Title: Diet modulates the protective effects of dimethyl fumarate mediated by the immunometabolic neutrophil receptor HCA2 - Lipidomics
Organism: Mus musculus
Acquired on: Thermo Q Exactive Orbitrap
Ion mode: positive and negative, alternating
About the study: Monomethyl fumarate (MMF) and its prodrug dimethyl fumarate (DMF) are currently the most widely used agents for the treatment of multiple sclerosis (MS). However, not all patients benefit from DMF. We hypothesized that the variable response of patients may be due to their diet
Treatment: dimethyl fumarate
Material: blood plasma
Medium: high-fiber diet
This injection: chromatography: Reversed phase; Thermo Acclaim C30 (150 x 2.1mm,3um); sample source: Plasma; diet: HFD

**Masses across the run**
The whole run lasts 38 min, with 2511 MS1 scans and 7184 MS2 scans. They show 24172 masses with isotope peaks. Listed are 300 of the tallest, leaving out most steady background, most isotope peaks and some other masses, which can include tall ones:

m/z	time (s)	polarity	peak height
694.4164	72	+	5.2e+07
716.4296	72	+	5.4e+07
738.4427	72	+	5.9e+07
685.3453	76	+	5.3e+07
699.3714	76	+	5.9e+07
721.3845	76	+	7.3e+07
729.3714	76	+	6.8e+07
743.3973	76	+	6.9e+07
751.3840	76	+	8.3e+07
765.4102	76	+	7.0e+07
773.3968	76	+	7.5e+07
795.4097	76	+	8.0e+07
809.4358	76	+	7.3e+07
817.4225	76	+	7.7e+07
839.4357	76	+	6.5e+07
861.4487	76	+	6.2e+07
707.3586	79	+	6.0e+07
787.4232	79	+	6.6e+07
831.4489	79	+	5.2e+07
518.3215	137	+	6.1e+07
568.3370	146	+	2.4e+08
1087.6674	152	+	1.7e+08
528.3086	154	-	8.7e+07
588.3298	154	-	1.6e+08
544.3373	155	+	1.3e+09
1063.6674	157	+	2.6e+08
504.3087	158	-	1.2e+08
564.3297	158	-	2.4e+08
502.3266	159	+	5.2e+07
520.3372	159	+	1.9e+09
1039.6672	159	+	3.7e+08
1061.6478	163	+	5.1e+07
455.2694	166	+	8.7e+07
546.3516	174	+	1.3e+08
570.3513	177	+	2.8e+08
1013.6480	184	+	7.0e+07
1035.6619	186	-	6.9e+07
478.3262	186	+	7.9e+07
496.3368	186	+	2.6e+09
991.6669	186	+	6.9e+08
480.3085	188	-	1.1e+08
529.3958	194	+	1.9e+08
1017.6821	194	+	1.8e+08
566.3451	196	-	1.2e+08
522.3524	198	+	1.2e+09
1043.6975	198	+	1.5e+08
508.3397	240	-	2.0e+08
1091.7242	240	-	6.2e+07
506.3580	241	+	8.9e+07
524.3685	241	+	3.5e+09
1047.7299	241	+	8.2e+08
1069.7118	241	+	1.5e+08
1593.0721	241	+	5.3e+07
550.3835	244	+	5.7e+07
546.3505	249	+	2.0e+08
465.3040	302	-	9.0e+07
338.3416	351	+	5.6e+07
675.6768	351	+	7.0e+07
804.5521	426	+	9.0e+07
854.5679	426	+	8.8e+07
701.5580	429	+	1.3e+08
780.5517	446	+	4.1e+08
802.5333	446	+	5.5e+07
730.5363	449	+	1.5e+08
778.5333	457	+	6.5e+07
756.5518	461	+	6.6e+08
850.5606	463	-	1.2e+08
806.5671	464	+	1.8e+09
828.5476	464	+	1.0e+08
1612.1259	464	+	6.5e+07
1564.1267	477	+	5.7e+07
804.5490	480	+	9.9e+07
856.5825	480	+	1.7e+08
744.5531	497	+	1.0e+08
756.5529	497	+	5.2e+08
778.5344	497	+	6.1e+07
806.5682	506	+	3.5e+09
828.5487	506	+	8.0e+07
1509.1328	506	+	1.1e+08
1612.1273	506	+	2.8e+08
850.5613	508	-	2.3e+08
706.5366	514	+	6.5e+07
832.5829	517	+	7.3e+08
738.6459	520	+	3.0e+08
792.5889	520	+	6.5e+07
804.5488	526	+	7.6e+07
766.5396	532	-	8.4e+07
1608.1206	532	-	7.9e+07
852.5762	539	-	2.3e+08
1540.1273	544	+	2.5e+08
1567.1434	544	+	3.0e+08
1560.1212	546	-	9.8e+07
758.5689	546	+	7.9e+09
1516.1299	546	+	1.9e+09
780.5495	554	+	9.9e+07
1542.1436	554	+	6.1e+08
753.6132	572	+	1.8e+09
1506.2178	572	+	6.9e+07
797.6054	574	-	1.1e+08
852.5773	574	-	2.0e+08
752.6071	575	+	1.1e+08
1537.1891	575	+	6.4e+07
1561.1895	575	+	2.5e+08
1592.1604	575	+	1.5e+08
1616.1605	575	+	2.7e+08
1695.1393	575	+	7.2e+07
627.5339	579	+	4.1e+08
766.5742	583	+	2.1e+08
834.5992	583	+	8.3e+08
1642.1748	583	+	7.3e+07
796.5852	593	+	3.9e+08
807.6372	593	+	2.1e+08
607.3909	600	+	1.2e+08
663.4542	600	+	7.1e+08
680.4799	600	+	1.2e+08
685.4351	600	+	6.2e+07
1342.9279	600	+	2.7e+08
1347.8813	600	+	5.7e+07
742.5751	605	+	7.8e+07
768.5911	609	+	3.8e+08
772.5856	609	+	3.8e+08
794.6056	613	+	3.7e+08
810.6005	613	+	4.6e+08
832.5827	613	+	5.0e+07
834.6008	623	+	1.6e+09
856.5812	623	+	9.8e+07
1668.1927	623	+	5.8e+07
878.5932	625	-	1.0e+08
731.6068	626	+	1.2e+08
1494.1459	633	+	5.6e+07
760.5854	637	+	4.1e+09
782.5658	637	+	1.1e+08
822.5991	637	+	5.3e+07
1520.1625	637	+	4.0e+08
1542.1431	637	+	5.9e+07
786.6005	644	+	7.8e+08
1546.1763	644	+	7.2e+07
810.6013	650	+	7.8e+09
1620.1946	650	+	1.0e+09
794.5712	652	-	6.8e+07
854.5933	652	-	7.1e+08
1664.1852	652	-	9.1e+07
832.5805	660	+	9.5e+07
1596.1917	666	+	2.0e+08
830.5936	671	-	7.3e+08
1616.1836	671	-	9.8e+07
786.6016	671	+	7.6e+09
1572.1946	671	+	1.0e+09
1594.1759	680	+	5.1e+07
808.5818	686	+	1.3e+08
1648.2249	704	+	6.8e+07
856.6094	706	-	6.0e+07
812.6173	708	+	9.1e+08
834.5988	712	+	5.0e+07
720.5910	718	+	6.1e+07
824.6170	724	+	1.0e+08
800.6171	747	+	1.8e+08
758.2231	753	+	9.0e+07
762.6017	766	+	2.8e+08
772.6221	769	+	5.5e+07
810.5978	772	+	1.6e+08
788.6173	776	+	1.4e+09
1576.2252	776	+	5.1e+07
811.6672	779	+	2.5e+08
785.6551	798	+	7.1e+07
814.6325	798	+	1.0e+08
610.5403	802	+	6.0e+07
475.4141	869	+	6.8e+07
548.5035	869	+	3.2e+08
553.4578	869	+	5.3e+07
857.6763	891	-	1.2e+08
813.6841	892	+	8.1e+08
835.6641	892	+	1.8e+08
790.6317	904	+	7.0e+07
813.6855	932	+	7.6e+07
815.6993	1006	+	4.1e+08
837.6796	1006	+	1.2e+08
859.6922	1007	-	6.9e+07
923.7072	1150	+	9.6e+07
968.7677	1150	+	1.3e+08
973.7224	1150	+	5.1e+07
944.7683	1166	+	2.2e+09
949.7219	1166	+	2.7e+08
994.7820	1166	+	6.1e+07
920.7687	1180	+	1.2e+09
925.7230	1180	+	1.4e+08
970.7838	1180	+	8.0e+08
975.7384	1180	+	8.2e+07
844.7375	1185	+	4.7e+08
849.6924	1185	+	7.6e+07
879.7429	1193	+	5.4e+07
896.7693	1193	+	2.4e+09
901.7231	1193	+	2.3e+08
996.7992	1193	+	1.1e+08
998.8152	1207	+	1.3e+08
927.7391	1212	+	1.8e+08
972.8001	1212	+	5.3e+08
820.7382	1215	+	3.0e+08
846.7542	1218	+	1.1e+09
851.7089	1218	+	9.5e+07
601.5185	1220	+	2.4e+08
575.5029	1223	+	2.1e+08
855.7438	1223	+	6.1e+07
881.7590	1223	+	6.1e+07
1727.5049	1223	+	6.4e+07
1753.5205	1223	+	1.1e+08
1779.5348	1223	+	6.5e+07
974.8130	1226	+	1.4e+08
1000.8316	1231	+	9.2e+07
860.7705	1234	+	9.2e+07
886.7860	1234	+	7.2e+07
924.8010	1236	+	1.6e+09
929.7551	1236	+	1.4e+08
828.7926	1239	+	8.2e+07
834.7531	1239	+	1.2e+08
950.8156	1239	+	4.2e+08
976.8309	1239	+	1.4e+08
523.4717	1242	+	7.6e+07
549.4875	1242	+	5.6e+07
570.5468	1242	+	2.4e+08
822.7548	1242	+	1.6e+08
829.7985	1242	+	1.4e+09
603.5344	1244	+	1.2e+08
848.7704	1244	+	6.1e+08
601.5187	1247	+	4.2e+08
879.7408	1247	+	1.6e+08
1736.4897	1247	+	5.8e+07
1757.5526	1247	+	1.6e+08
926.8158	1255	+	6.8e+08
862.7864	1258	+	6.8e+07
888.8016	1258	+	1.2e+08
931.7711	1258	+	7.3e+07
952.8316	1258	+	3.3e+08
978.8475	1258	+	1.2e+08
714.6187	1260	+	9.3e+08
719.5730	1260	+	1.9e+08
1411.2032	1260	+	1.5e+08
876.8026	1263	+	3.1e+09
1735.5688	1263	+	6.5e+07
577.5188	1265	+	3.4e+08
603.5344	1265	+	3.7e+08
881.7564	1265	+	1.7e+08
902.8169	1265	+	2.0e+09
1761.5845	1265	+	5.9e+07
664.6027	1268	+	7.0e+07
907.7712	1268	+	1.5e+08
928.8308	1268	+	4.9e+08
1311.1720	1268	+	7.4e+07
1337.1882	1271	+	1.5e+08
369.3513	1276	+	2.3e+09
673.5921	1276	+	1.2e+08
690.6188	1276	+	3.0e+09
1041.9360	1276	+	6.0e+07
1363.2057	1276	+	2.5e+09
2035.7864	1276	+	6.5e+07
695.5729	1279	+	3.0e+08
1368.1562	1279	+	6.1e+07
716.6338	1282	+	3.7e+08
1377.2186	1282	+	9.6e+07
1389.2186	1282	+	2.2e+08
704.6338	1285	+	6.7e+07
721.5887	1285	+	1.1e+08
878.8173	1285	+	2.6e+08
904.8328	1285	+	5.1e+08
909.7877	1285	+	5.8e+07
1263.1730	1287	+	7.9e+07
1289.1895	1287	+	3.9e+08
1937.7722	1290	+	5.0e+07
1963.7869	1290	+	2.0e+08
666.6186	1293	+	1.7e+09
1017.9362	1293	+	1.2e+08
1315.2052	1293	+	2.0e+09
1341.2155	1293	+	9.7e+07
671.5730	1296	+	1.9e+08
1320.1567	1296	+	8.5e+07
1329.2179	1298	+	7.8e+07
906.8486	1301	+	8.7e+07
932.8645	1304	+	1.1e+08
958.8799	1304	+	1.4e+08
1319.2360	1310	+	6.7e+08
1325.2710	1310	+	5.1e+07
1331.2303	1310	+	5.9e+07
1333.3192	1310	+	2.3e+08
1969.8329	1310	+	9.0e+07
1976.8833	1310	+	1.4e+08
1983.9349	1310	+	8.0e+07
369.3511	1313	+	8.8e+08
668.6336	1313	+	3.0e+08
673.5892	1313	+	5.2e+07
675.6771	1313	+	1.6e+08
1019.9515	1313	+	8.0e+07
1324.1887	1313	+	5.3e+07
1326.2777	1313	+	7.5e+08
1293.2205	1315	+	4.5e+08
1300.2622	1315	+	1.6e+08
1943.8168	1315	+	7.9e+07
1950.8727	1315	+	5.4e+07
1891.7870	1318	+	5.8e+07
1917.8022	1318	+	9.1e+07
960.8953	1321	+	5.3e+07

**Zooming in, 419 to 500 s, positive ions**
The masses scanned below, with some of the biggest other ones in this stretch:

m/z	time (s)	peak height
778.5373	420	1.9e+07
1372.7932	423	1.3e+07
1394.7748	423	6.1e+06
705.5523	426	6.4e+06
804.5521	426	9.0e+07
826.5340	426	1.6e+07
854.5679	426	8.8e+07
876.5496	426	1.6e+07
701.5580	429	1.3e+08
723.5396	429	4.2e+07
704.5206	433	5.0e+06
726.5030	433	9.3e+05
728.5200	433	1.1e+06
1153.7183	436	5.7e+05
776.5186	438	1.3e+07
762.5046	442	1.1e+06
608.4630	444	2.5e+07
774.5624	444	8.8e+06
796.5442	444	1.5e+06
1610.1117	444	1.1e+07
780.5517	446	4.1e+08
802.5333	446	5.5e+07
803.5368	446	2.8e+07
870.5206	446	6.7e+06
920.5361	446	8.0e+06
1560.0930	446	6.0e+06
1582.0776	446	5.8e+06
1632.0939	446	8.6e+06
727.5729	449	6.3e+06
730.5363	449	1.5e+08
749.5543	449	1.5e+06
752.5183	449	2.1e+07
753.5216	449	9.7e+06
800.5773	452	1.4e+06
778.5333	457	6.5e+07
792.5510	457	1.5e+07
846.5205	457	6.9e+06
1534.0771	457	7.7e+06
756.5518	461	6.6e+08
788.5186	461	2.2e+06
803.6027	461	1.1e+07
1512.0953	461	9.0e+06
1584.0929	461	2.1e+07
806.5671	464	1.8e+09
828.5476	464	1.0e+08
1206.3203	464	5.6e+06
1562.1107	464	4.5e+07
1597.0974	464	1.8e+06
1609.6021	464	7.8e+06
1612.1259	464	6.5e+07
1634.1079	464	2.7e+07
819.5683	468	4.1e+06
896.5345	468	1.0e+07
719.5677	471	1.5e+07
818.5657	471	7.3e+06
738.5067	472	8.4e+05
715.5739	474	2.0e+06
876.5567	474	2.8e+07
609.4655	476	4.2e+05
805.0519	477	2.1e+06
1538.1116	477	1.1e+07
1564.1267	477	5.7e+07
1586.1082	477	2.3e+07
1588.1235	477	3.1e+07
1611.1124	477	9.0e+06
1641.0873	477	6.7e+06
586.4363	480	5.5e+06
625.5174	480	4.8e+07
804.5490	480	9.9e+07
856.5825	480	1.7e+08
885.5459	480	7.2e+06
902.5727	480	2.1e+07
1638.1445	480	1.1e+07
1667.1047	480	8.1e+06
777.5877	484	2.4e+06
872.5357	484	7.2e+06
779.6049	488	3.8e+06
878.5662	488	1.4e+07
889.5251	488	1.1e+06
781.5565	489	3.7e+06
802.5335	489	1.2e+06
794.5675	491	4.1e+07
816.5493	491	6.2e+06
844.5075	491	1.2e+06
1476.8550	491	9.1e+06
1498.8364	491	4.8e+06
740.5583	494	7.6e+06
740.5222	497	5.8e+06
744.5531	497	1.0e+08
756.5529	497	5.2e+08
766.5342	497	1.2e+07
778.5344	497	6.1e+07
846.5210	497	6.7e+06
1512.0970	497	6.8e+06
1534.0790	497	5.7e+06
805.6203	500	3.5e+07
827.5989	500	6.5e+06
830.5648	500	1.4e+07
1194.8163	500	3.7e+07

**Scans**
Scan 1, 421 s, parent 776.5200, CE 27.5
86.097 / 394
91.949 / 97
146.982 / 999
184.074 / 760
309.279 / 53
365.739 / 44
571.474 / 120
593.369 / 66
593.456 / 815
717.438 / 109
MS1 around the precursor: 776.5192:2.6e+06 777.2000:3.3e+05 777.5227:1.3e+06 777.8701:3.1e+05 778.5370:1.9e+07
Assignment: C42H76NNaO8P+; most likely C42H76NO8P as [M+Na]+. No structure assigned. (p = 0.96). Likely class: Glycerophospholipids.
Assigned peaks: 146.982: C2H5NaO4P+ | 86.097: C5H12N+

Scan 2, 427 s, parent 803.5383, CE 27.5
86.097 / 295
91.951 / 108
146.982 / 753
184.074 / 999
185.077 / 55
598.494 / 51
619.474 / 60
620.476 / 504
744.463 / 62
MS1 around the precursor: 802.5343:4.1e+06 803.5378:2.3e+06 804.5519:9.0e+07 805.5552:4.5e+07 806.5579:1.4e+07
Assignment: Ion formula C44H78NNaO8P+; adduct and structure open. (p = 0.93) Likely class: Glycerophospholipids. The selected precursor is its M+1 isotope peak.

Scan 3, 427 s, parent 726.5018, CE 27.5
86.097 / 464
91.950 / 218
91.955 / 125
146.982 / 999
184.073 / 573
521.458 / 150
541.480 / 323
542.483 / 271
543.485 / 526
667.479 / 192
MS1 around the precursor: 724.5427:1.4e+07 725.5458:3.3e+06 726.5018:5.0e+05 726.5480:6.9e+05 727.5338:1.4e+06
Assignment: C38H74NNaO8P+; most likely C38H74NO8P as [M+Na]+. No structure assigned. (p = 0.97). Likely class: Glycerophospholipids.
Assigned peaks: 146.982: C2H5NaO4P+ | 86.097: C5H12N+

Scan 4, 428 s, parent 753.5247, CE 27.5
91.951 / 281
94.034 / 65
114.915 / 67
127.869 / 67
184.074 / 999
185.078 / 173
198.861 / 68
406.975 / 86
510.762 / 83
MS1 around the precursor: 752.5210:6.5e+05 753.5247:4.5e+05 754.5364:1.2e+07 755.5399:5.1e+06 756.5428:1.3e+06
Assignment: Best ion formula, uncertain: C40H76NNaO8P+. (p = 0.84) Likely class: Glycerophospholipids. The selected precursor is its M+1 isotope peak.

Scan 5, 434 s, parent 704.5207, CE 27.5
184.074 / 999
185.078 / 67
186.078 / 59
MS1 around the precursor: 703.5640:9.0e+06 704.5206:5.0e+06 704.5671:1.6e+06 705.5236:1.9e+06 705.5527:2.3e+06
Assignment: Elutes with scan 3, and the two masses fit one molecule, C38H74NO8P, as [M+Na]+ there and [M+H]+ here. Level 3: PC 30:1 | C38H74NO8P | [M+H]+.
Assigned peaks: 184.074: C5H15NO4P+

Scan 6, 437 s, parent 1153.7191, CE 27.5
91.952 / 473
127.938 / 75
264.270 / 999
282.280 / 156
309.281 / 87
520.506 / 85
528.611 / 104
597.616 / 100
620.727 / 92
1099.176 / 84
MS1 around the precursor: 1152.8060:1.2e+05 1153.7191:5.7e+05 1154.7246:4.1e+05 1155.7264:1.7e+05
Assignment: [M+H]+ of C57H104N2O21; a weak lead is GM3 d18:1/16:0, CCCCCCCCCCCCCC=CC(O)C(COC1OC(CO)C(OC2OC(CO)C(O)C(OC3(C(=O)O)CC(O)C(NC(C)=O)C(C(O)C(O)CO)O3)C2O)C(O)C1O)NC(=O)CCCCCCCCCCCCCCC or something close to it. (p = 0.50).
Chance of each structure for C57H104N2O21 [M+H]+: GM3 d18:1/16:0, CCCCCCCCCCCCCC=CC(O)C(COC1OC(CO)C(OC2OC(CO)C(O)C(OC3(C(=O)O)CC(O)C(NC(C)=O)C(C(O)C(O)CO)O3)C2O)C(O)C1O)NC(=O)CCCCCCCCCCCCCCC: 30% | GM3 d20:0/14:1, CCCCC=CCCCCCCCC(=O)NC(COC1OC(CO)C(OC2OC(CO)C(O)C(OC3(C(=O)O)CC(O)C(NC(C)=O)C(C(O)C(O)CO)O3)C2O)C(O)C1O)C(O)CCCCCCCCCCCCCCCCC: 5% | CCCCCCCCCCCCCC=CC(O)C(COC1OC(CO)C(O)C(OC2OC(CO)C(O)C(OC3(C(=O)O)CC(O)C(NC(C)=O)C(C(O)C(O)CO)O3)C2O)C1O)NC(=O)CCCCCCCCCCCCCCC: 4% | none of these: 61%
Assigned peaks: 309.281: C20H37O2+ | 282.280: C18H36NO+ | 264.270: C18H34N+

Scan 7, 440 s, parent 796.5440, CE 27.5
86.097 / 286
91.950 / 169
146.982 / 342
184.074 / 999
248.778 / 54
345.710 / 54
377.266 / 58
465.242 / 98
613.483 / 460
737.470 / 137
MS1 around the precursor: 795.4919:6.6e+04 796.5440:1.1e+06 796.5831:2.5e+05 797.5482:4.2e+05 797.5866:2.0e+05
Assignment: Ion formula C42H80NNaO9P+; adduct and structure open. (p = 0.91). Likely class: Glycerophospholipids. This ion alone may not settle the call.
Assigned peaks: 737.470: C39H71NaO9P+ (loss of C3H9N) | 465.242: C23H39NaO6P+ | 377.266: C21H38NaO4+ | 146.982: C2H5NaO4P+ | 86.097: C5H12N+

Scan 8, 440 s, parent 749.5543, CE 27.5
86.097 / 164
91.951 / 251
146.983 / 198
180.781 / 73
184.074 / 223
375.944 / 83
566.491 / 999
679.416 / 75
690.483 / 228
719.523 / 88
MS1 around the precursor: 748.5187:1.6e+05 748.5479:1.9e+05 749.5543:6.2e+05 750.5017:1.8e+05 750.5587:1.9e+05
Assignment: C41H79N2NaO6P+; most likely C41H79N2O6P as [M+Na]+. No structure assigned. (p = 0.93). Likely class: Sphingolipids.
Assigned peaks: 690.483: C38H70NNaO6P+ (loss of C3H9N) | 146.983: C2H5NaO4P+ | 86.097: C5H12N+

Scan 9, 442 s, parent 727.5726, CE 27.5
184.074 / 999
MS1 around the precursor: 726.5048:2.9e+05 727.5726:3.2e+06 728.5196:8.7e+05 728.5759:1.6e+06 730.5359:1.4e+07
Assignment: Appears at about the same time as scan 8, and together they fit one molecule, C41H79N2O6P, as [M+Na]+ there and [M+H]+ here. Level 3: SM 36:3;O2 | C41H79N2O6P | [M+H]+.
Assigned peaks: 184.074: C5H15NO4P+

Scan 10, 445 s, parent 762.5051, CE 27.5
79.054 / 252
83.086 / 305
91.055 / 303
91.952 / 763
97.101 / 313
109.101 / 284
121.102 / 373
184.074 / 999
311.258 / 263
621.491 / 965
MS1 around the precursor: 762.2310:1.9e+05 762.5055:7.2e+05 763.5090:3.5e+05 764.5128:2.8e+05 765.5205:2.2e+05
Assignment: Ion formula C43H73NO8P+; adduct and structure open. (p = 0.94). Likely class: Glycerophospholipids.
Assigned peaks: 621.491: C41H65O4+ | 311.258: C19H35O3+ | 184.074: C5H15NO4P+ | 121.102: C9H13+ | 109.101: C8H13+ | 97.101: C7H13+ | 91.055: C7H7+ | 83.086: C6H11+ | 79.054: C6H7+

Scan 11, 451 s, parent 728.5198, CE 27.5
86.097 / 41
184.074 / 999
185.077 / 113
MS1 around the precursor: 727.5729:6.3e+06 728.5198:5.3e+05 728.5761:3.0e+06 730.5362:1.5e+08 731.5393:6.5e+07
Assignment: C40H75NO8P+; most likely C40H74NO8P as [M+H]+. No structure assigned. (p = 0.97). Likely class: Glycerophospholipids.
Assigned peaks: 184.074: C5H15NO4P+ | 86.097: C5H12N+

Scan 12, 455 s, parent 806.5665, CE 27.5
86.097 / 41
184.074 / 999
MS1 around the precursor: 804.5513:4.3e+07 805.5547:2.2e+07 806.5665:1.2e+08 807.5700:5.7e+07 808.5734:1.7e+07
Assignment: Lipid PC 38:6 (C46H80NO8P, [M+H]+); chains and positions are not fixed. (p = 0.96).
Assigned peaks: 184.074: C5H15NO4P+ | 86.097: C5H12N+

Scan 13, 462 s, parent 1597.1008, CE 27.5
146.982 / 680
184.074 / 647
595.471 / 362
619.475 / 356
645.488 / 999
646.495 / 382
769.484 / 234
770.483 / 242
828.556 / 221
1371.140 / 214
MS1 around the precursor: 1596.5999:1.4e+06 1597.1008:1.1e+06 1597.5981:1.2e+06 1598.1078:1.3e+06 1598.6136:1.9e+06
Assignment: Best ion formula, uncertain: C90H156N3O16P2+. This ion alone may not settle the call. Some main peaks are unassigned, so the spectrum may be mixed. The spectrum may be mixed.

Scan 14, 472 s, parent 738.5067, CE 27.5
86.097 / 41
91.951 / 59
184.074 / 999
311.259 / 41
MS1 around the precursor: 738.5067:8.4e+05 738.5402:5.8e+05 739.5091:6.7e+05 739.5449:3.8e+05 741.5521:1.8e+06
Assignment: Ion formula C41H73NO8P+; adduct and structure open. (p = 0.99). Likely class: Glycerophospholipids.
Assigned peaks: 311.259: C19H35O3+ | 184.074: C5H15NO4P+ | 86.097: C5H12N+

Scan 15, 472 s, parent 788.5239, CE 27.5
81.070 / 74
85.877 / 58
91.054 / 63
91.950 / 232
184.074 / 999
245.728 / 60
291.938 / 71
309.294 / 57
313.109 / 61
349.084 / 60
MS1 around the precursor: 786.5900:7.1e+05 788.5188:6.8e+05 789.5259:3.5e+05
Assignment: Best ion formula, uncertain: C45H75NO8P+. (p = 0.65). Likely class: Glycerophospholipids.
Assigned peaks: 349.084: C17H18O6P+ | 313.109: C18H17O5+ | 184.074: C5H15NO4P+ | 91.054: C7H7+ | 81.070: C6H9+

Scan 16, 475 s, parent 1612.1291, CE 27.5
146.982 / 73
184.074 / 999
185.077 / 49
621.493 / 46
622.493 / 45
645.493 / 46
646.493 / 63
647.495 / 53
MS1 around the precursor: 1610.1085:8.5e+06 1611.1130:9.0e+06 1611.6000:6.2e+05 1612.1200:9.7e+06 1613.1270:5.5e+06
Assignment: This mass peaks at the same time as that of scan 12, and together they fit one molecule, C46H80NO8P, as [M+H]+ there and [2M+H]+ here. Probably PC 38:6, C46H80NO8P, as [2M+H]+. This ion alone may not settle the call. (p = 0.79).
Assigned peaks: 184.074: C5H15NO4P+

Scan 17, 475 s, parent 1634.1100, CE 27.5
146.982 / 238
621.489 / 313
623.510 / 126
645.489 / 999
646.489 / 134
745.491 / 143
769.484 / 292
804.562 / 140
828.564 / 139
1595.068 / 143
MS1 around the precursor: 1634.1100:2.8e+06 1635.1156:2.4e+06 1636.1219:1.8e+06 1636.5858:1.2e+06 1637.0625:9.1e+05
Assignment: Ion formula C92H160N2NaO16P2+; adduct and structure open. This ion alone may not settle the call. Some main peaks are unassigned, so the spectrum may be mixed.

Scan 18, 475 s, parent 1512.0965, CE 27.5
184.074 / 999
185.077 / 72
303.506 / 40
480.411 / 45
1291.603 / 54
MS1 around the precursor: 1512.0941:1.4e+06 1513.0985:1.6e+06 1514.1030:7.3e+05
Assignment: Probably PC 34:3, C42H78NO8P, as [2M+H]+. This ion alone may not settle the call. (p = 0.86).
Assigned peaks: 184.074: C5H15NO4P+

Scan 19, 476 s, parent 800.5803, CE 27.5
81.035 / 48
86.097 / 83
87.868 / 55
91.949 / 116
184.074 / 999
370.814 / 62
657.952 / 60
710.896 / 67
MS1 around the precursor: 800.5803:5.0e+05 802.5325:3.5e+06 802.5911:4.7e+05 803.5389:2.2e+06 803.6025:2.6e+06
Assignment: Probably PC 36:3;O, C44H82NO9P, as [M+H]+. (p = 0.72).
Assigned peaks: 184.074: C5H15NO4P+ | 86.097: C5H12N+ | 81.035: C5H5O+

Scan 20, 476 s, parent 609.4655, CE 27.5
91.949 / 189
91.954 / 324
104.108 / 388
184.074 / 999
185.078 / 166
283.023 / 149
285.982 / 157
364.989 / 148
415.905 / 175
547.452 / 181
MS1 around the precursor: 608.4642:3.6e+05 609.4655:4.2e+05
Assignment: Probably LPC 24:0, C32H66NO7P, as [M+H]+. The selected precursor is its M+1 isotope peak. (p = 0.82)

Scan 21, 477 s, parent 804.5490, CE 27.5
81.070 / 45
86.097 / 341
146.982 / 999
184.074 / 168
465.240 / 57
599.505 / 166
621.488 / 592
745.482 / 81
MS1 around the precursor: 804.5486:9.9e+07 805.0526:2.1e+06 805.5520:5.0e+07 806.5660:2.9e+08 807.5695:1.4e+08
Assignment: Best ion formula, uncertain: C44H80NNaO8P+. (p = 0.62). Likely class: Glycerophospholipids.
Assigned peaks: 745.482: C41H71NaO8P+ (loss of C3H9N) | 146.982: C2H5NaO4P+ | 86.097: C5H12N+ | 81.070: C6H9+

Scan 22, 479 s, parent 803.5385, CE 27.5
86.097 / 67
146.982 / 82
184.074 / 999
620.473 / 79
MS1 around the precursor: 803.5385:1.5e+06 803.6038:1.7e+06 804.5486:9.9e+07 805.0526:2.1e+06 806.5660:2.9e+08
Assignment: Ion formula C44H78NNaO8P+; adduct and structure open. (p = 0.91) Likely class: Glycerophospholipids. The selected precursor is its M+1 isotope peak. The spectrum may be mixed.

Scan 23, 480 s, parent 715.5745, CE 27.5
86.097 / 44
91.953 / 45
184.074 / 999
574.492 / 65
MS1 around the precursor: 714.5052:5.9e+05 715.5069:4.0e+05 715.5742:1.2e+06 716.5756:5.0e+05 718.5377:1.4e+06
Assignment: [M+H]+ of SM 35:2;O2, C40H79N2O6P (rule-based lipid annotation).
Assigned peaks: 184.074: C5H15NO4P+ | 86.097: C5H12N+

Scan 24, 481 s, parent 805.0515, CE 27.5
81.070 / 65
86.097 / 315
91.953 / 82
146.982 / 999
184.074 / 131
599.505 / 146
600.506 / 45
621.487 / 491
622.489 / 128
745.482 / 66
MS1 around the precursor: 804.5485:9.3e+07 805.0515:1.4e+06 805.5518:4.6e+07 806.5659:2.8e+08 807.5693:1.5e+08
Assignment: By mass alone: 86.097 C5H12N+, 81.070 C6H9+. No formula scored well. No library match.

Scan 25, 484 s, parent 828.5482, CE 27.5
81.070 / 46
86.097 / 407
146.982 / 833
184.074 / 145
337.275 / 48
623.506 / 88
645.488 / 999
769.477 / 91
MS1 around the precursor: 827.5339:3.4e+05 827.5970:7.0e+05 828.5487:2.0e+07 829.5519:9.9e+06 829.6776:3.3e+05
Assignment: This mass peaks at the same time as that of scan 12, and the two masses fit one molecule, C46H80NO8P, as [M+H]+ there and [M+Na]+ here. So this ion is probably C46H80NNaO8P+.
Assigned peaks: 769.477: C43H71NaO8P+ (loss of C3H9N) | 337.275: C21H37O3+ | 146.982: C2H5NaO4P+ | 86.097: C5H12N+ | 81.070: C6H9+

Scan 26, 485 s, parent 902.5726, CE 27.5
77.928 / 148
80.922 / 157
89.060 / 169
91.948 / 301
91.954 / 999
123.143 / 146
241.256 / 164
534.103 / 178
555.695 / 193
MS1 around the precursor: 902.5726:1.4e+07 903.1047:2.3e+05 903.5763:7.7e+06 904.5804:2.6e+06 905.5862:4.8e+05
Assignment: Best ion formula, uncertain: C47H85NO13P+. This ion alone may not settle the call. Some main peaks are unassigned, so the spectrum may be mixed.

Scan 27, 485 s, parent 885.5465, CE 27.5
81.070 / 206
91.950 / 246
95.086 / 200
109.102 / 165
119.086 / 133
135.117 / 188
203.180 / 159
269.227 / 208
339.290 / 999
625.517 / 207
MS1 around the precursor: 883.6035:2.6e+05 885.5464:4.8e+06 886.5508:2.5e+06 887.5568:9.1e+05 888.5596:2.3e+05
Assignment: C47H82O13P+; most likely C47H81O13P as [M+H]+. No structure assigned. (p = 0.92). Likely class: Glycerophospholipids.
Assigned peaks: 339.290: C21H39O3+ | 269.227: C20H29+ | 203.180: C15H23+ | 135.117: C10H15+ | 119.086: C9H11+ | 109.102: C8H13+ | 95.086: C7H11+ | 81.070: C6H9+

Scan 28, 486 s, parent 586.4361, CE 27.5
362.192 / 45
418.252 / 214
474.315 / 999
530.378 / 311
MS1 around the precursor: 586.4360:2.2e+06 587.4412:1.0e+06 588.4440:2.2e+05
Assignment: C36H61NO3P+; most likely C36H60NO3P as [M+H]+. No structure assigned. (p = 0.80). Likely class: Benzene and substituted derivatives.
Chance of each structure for C36H60NO3P [M+H]+: CCCCN(CCCC)P(=O)(Oc1ccc(C(C)(C)C)cc1C(C)(C)C)Oc1ccc(C(C)(C)C)cc1C(C)(C)C (in silico): 11% | CC(C)(C)c1cc(C(C)(C)C)c(OP(N)(=O)Oc2c(C(C)(C)C)cc(C(C)(C)C)cc2C(C)(C)C)c(C(C)(C)C)c1 (in silico): 3% | none of these: 86%
Assigned peaks: 530.378: C32H53NO3P+ (loss of C4H8) | 474.315: C28H45NO3P+ | 418.252: C24H37NO3P+ | 362.192: C20H29NO3P+

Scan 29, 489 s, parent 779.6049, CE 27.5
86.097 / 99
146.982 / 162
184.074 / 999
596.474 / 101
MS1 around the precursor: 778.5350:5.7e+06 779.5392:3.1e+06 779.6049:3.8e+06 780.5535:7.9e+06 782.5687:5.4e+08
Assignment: Tentatively the lipid SM 40:5;O2 (C45H83N2O6P, [M+H]+). (p = 0.65).
Assigned peaks: 184.074: C5H15NO4P+ | 86.097: C5H12N+

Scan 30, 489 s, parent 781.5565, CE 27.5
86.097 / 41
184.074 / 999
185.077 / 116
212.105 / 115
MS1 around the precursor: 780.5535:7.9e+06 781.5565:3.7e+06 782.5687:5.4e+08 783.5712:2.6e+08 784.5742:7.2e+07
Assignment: Lipid PC 36:5 (C44H78NO8P, [M+H]+); chains and positions are not fixed. The selected precursor is its M+1 isotope peak. (p = 0.91)

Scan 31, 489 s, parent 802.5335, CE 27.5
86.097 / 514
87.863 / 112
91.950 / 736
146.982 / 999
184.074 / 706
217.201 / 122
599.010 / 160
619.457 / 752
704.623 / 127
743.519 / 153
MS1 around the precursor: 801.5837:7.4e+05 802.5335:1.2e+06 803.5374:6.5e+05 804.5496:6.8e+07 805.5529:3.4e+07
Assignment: C44H78NNaO8P+; most likely C44H78NO8P as [M+Na]+. No structure assigned. (p = 0.92). Likely class: Glycerophospholipids. This scan alone may not settle the call.
Assigned peaks: 146.982: C2H5NaO4P+ | 86.097: C5H12N+

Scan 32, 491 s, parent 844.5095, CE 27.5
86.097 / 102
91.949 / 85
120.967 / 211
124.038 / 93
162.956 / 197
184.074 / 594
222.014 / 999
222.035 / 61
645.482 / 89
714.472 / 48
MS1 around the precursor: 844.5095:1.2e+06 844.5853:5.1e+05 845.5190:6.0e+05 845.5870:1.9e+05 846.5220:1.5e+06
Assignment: Tentatively the lipid PS 39:6 (C45H76NO10P, [M+Na]+). (p = 0.52).
Assigned peaks: 222.014: C4H10NNaO6P+ | 124.038: C4H7NNaO2+ | 86.097: C5H12N+

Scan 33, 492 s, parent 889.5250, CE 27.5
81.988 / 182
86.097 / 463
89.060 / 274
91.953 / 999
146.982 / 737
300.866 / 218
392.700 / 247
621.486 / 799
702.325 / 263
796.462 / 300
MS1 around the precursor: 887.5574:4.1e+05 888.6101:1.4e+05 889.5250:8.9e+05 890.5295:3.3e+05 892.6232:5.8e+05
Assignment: By mass alone: 89.060 C4H9O2+, 86.097 C5H12N+. Often a marker: 89.060 (polyethylene glycol unit), 86.097 (leucine or isoleucine immonium); isomers are possible. No formula scored well. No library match.

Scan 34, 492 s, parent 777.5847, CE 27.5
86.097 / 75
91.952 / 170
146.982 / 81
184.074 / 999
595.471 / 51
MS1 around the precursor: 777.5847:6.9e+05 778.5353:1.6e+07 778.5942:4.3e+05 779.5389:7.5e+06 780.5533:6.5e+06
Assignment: Tentatively the lipid PC O-34:2;O2 (C42H82NO9P, [M+H]+). The selected precursor is its M+1 isotope peak. (p = 0.51)

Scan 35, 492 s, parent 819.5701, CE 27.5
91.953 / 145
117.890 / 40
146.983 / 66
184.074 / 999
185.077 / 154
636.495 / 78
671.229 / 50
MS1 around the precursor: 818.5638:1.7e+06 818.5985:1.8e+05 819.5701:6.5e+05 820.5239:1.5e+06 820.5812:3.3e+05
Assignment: Best ion formula, uncertain: C47H81NO8P+.

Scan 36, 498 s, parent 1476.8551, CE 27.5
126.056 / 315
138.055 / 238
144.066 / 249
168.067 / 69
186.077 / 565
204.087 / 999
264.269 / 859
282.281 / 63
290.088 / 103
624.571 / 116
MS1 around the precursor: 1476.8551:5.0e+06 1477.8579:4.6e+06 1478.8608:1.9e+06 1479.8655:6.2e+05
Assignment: C73H126N3O27+; most likely C73H125N3O27 as [M+H]+. No structure assigned. (p = 0.84). Likely class: Sphingolipids.
Assigned peaks: 290.088: C11H16NO8+ | 282.281: C18H36NO+ | 264.269: C18H34N+ | 204.087: C8H14NO5+ | 186.077: C8H12NO4+ | 168.067: C8H10NO3+ | 144.066: C6H10NO3+ | 138.055: C7H8NO2+ | 126.056: C6H8NO2+

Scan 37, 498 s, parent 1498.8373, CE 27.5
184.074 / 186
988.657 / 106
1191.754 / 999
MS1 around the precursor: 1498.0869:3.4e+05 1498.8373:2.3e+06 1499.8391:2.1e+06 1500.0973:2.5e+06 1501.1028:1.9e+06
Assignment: Comes out with scan 36, and the two masses fit one molecule, C73H125N3O27, as [M+H]+ there and [M+Na]+ here. The ion is then C73H125N3NaO27+.

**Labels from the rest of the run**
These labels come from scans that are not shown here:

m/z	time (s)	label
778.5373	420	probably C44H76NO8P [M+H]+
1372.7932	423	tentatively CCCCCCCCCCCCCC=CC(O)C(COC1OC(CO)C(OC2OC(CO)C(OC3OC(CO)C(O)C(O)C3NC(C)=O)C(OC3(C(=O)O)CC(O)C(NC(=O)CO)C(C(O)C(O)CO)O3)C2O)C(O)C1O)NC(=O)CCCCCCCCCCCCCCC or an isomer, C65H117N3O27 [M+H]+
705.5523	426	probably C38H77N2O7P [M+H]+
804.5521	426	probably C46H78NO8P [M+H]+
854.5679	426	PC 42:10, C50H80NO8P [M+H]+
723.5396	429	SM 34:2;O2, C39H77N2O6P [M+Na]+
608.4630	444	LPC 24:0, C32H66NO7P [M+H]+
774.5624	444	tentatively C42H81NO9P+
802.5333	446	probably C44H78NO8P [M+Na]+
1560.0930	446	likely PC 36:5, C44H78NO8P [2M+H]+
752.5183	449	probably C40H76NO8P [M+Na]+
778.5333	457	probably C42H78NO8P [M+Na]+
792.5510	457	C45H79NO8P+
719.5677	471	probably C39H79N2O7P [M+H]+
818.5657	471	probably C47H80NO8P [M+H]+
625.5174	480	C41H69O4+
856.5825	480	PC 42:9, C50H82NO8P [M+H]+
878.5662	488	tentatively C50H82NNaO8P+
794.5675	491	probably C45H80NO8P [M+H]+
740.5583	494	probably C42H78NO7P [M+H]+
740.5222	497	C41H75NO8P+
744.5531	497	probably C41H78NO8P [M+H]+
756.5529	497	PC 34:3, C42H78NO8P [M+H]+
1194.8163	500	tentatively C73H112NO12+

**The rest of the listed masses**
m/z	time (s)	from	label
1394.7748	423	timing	probably [M+Na]+ of the molecule that gives 1372.7932 (C65H117N3O27)
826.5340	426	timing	probably [M+Na]+ of the molecule that gives 804.5521 (C46H78NO8P)
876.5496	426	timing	probably [M+Na]+ of the molecule that gives 854.5679 (PC 42:10)
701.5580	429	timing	probably [M+H]+ of the molecule that gives 723.5396 (SM 34:2;O2)
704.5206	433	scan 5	PC 30:1, C38H74NO8P [M+H]+
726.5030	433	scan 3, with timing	probably [M+Na]+ of the molecule that gives 704.5206 (PC 30:1)
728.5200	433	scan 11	probably C40H74NO8P [M+H]+
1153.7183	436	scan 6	tentatively GM3 d18:1/16:0 or an isomer, C57H104N2O21 [M+H]+
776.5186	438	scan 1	probably C42H76NO8P [M+Na]+
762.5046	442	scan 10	C43H73NO8P+
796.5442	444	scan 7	probably C42H80NNaO9P+
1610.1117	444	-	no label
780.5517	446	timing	probably [M+H]+ of the molecule that gives 1560.0930 (likely PC 36:5)
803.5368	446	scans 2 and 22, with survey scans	probably an isotope peak of 802.5333
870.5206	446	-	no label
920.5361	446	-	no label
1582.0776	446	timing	probably [2M+Na]+ of the molecule that gives 1560.0930 (likely PC 36:5)
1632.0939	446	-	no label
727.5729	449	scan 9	SM 36:3;O2, C41H79N2O6P [M+H]+
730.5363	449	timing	probably [M+H]+ of the molecule that gives 752.5183 (C40H76NO8P)
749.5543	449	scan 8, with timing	probably [M+Na]+ of the molecule that gives 727.5729 (SM 36:3;O2)
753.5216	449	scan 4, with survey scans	probably an isotope peak of 752.5183
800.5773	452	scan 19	likely PC 36:3;O, C44H82NO9P [M+H]+
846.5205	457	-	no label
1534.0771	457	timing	probably [2M+Na]+ of the molecule that gives 1512.0953 (likely PC 34:3)
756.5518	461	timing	probably [M+H]+ of the molecule that gives 1512.0953 (likely PC 34:3)
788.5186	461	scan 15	tentatively C45H75NO8P+
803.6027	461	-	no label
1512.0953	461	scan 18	likely PC 34:3, C42H78NO8P [2M+H]+
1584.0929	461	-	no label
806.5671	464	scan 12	PC 38:6, C46H80NO8P [M+H]+
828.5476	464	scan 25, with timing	probably [M+Na]+ of the molecule that gives 806.5671 (PC 38:6)
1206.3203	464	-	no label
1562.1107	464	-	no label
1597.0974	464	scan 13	tentatively C90H156N3O16P2+ (the spectrum may be mixed)
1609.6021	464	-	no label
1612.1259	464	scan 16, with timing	probably [2M+H]+ of the molecule that gives 806.5671 (PC 38:6)
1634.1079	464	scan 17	probably C92H160N2NaO16P2+ (the spectrum may be mixed)
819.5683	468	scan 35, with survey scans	probably an isotope peak of 818.5657
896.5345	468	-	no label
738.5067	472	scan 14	C41H73NO8P+
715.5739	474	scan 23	SM 35:2;O2, C40H79N2O6P [M+H]+
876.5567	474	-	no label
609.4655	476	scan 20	perhaps an isotope peak of C32H67NO7P+
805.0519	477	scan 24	no label
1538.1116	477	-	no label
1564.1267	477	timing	probably [2M+H]+ of the molecule that gives 804.5490 (tentatively C44H80NO8P)
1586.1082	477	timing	probably [2M+Na]+ of the molecule that gives 804.5490 (tentatively C44H80NO8P)
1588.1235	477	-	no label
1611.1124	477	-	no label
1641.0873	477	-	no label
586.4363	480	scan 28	probably C36H60NO3P [M+H]+
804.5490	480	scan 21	tentatively C44H80NNaO8P+, which with 1564.1267 and 1586.1082 fits [M+Na]+ of C44H80NO8P
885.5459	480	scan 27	probably C47H81O13P [M+H]+
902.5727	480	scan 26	tentatively C47H85NO13P+ (the spectrum may be mixed)
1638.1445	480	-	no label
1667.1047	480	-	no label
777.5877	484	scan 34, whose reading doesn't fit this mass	no label
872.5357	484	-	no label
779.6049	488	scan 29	tentatively SM 40:5;O2, C45H83N2O6P [M+H]+
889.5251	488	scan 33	no label
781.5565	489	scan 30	perhaps an isotope peak of C44H79NO8P+
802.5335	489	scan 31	probably C44H78NO8P [M+Na]+
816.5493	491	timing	probably [M+Na]+ of the molecule that gives 794.5675 (C45H80NO8P)
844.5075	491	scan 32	tentatively PS 39:6, C45H76NO10P [M+Na]+
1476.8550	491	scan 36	probably C73H125N3O27 [M+H]+
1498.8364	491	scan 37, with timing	probably [M+Na]+ of the molecule that gives 1476.8550 (C73H125N3O27)
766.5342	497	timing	probably [M+Na]+ of the molecule that gives 744.5531 (C41H78NO8P)
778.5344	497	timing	probably [M+Na]+ of the molecule that gives 756.5529 (PC 34:3)
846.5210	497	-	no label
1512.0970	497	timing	probably [2M+H]+ of the molecule that gives 756.5529 (PC 34:3)
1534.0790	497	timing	probably [2M+Na]+ of the molecule that gives 756.5529 (PC 34:3)
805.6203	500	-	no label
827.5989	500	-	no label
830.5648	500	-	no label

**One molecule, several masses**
- At 423 s, 2 masses probably come from one molecule, tentatively CCCCCCCCCCCCCC=CC(O)C(COC1OC(CO)C(OC2OC(CO)C(OC3OC(CO)C(O)C(O)C3NC(C)=O)C(OC3(C(=O)O)CC(O)C(NC(=O)CO)C(C(O)C(O)CO)O3)C2O)C(O)C1O)NC(=O)CCCCCCCCCCCCCCC or an isomer (C65H117N3O27): 1372.7932 [M+H]+ and 1394.7748 [M+Na]+.
- At 426 s, 2 masses probably come from one molecule, PC 42:10 (C50H80NO8P): 854.5679 [M+H]+ and 876.5496 [M+Na]+.
- At 426 s, 2 masses probably come from one molecule, C46H78NO8P: 804.5521 [M+H]+ and 826.5340 [M+Na]+.
- At 429 s, 2 masses probably come from one molecule, SM 34:2;O2 (C39H77N2O6P): 723.5396 [M+Na]+ and 701.5580 [M+H]+.
- At 433 s, 2 masses probably come from one molecule, PC 30:1 (C38H74NO8P): 704.5206 [M+H]+ and 726.5030 [M+Na]+.
- At 446 s, 3 masses probably come from one molecule, likely PC 36:5 (C44H78NO8P): 1560.0930 [2M+H]+, 780.5517 [M+H]+ and 1582.0776 [2M+Na]+.
- At 449 s, 2 masses probably come from one molecule, SM 36:3;O2 (C41H79N2O6P): 727.5729 [M+H]+ and 749.5543 [M+Na]+.
- At 449 s, 2 masses probably come from one molecule, C40H76NO8P: 752.5183 [M+Na]+ and 730.5363 [M+H]+.
- At 461 s, 3 masses probably come from one molecule, likely PC 34:3 (C42H78NO8P): 1512.0953 [2M+H]+, 756.5518 [M+H]+ and 1534.0771 [2M+Na]+.
- At 464 s, 3 masses probably come from one molecule, PC 38:6 (C46H80NO8P): 806.5671 [M+H]+, 828.5476 [M+Na]+ and 1612.1259 [2M+H]+.
- At 480 s, 3 masses probably come from one molecule, C44H80NO8P: 804.5490 [M+Na]+, 1564.1267 [2M+H]+ and 1586.1082 [2M+Na]+.
- At 491 s, 2 masses probably come from one molecule, C73H125N3O27: 1476.8550 [M+H]+ and 1498.8364 [M+Na]+.
- At 491 s, 2 masses probably come from one molecule, C45H80NO8P: 794.5675 [M+H]+ and 816.5493 [M+Na]+.
- At 497 s, 4 masses probably come from one molecule, PC 34:3 (C42H78NO8P): 756.5529 [M+H]+, 778.5344 [M+Na]+, 1512.0970 [2M+H]+ and 1534.0790 [2M+Na]+.
- At 497 s, 2 masses probably come from one molecule, C41H78NO8P: 744.5531 [M+H]+ and 766.5342 [M+Na]+.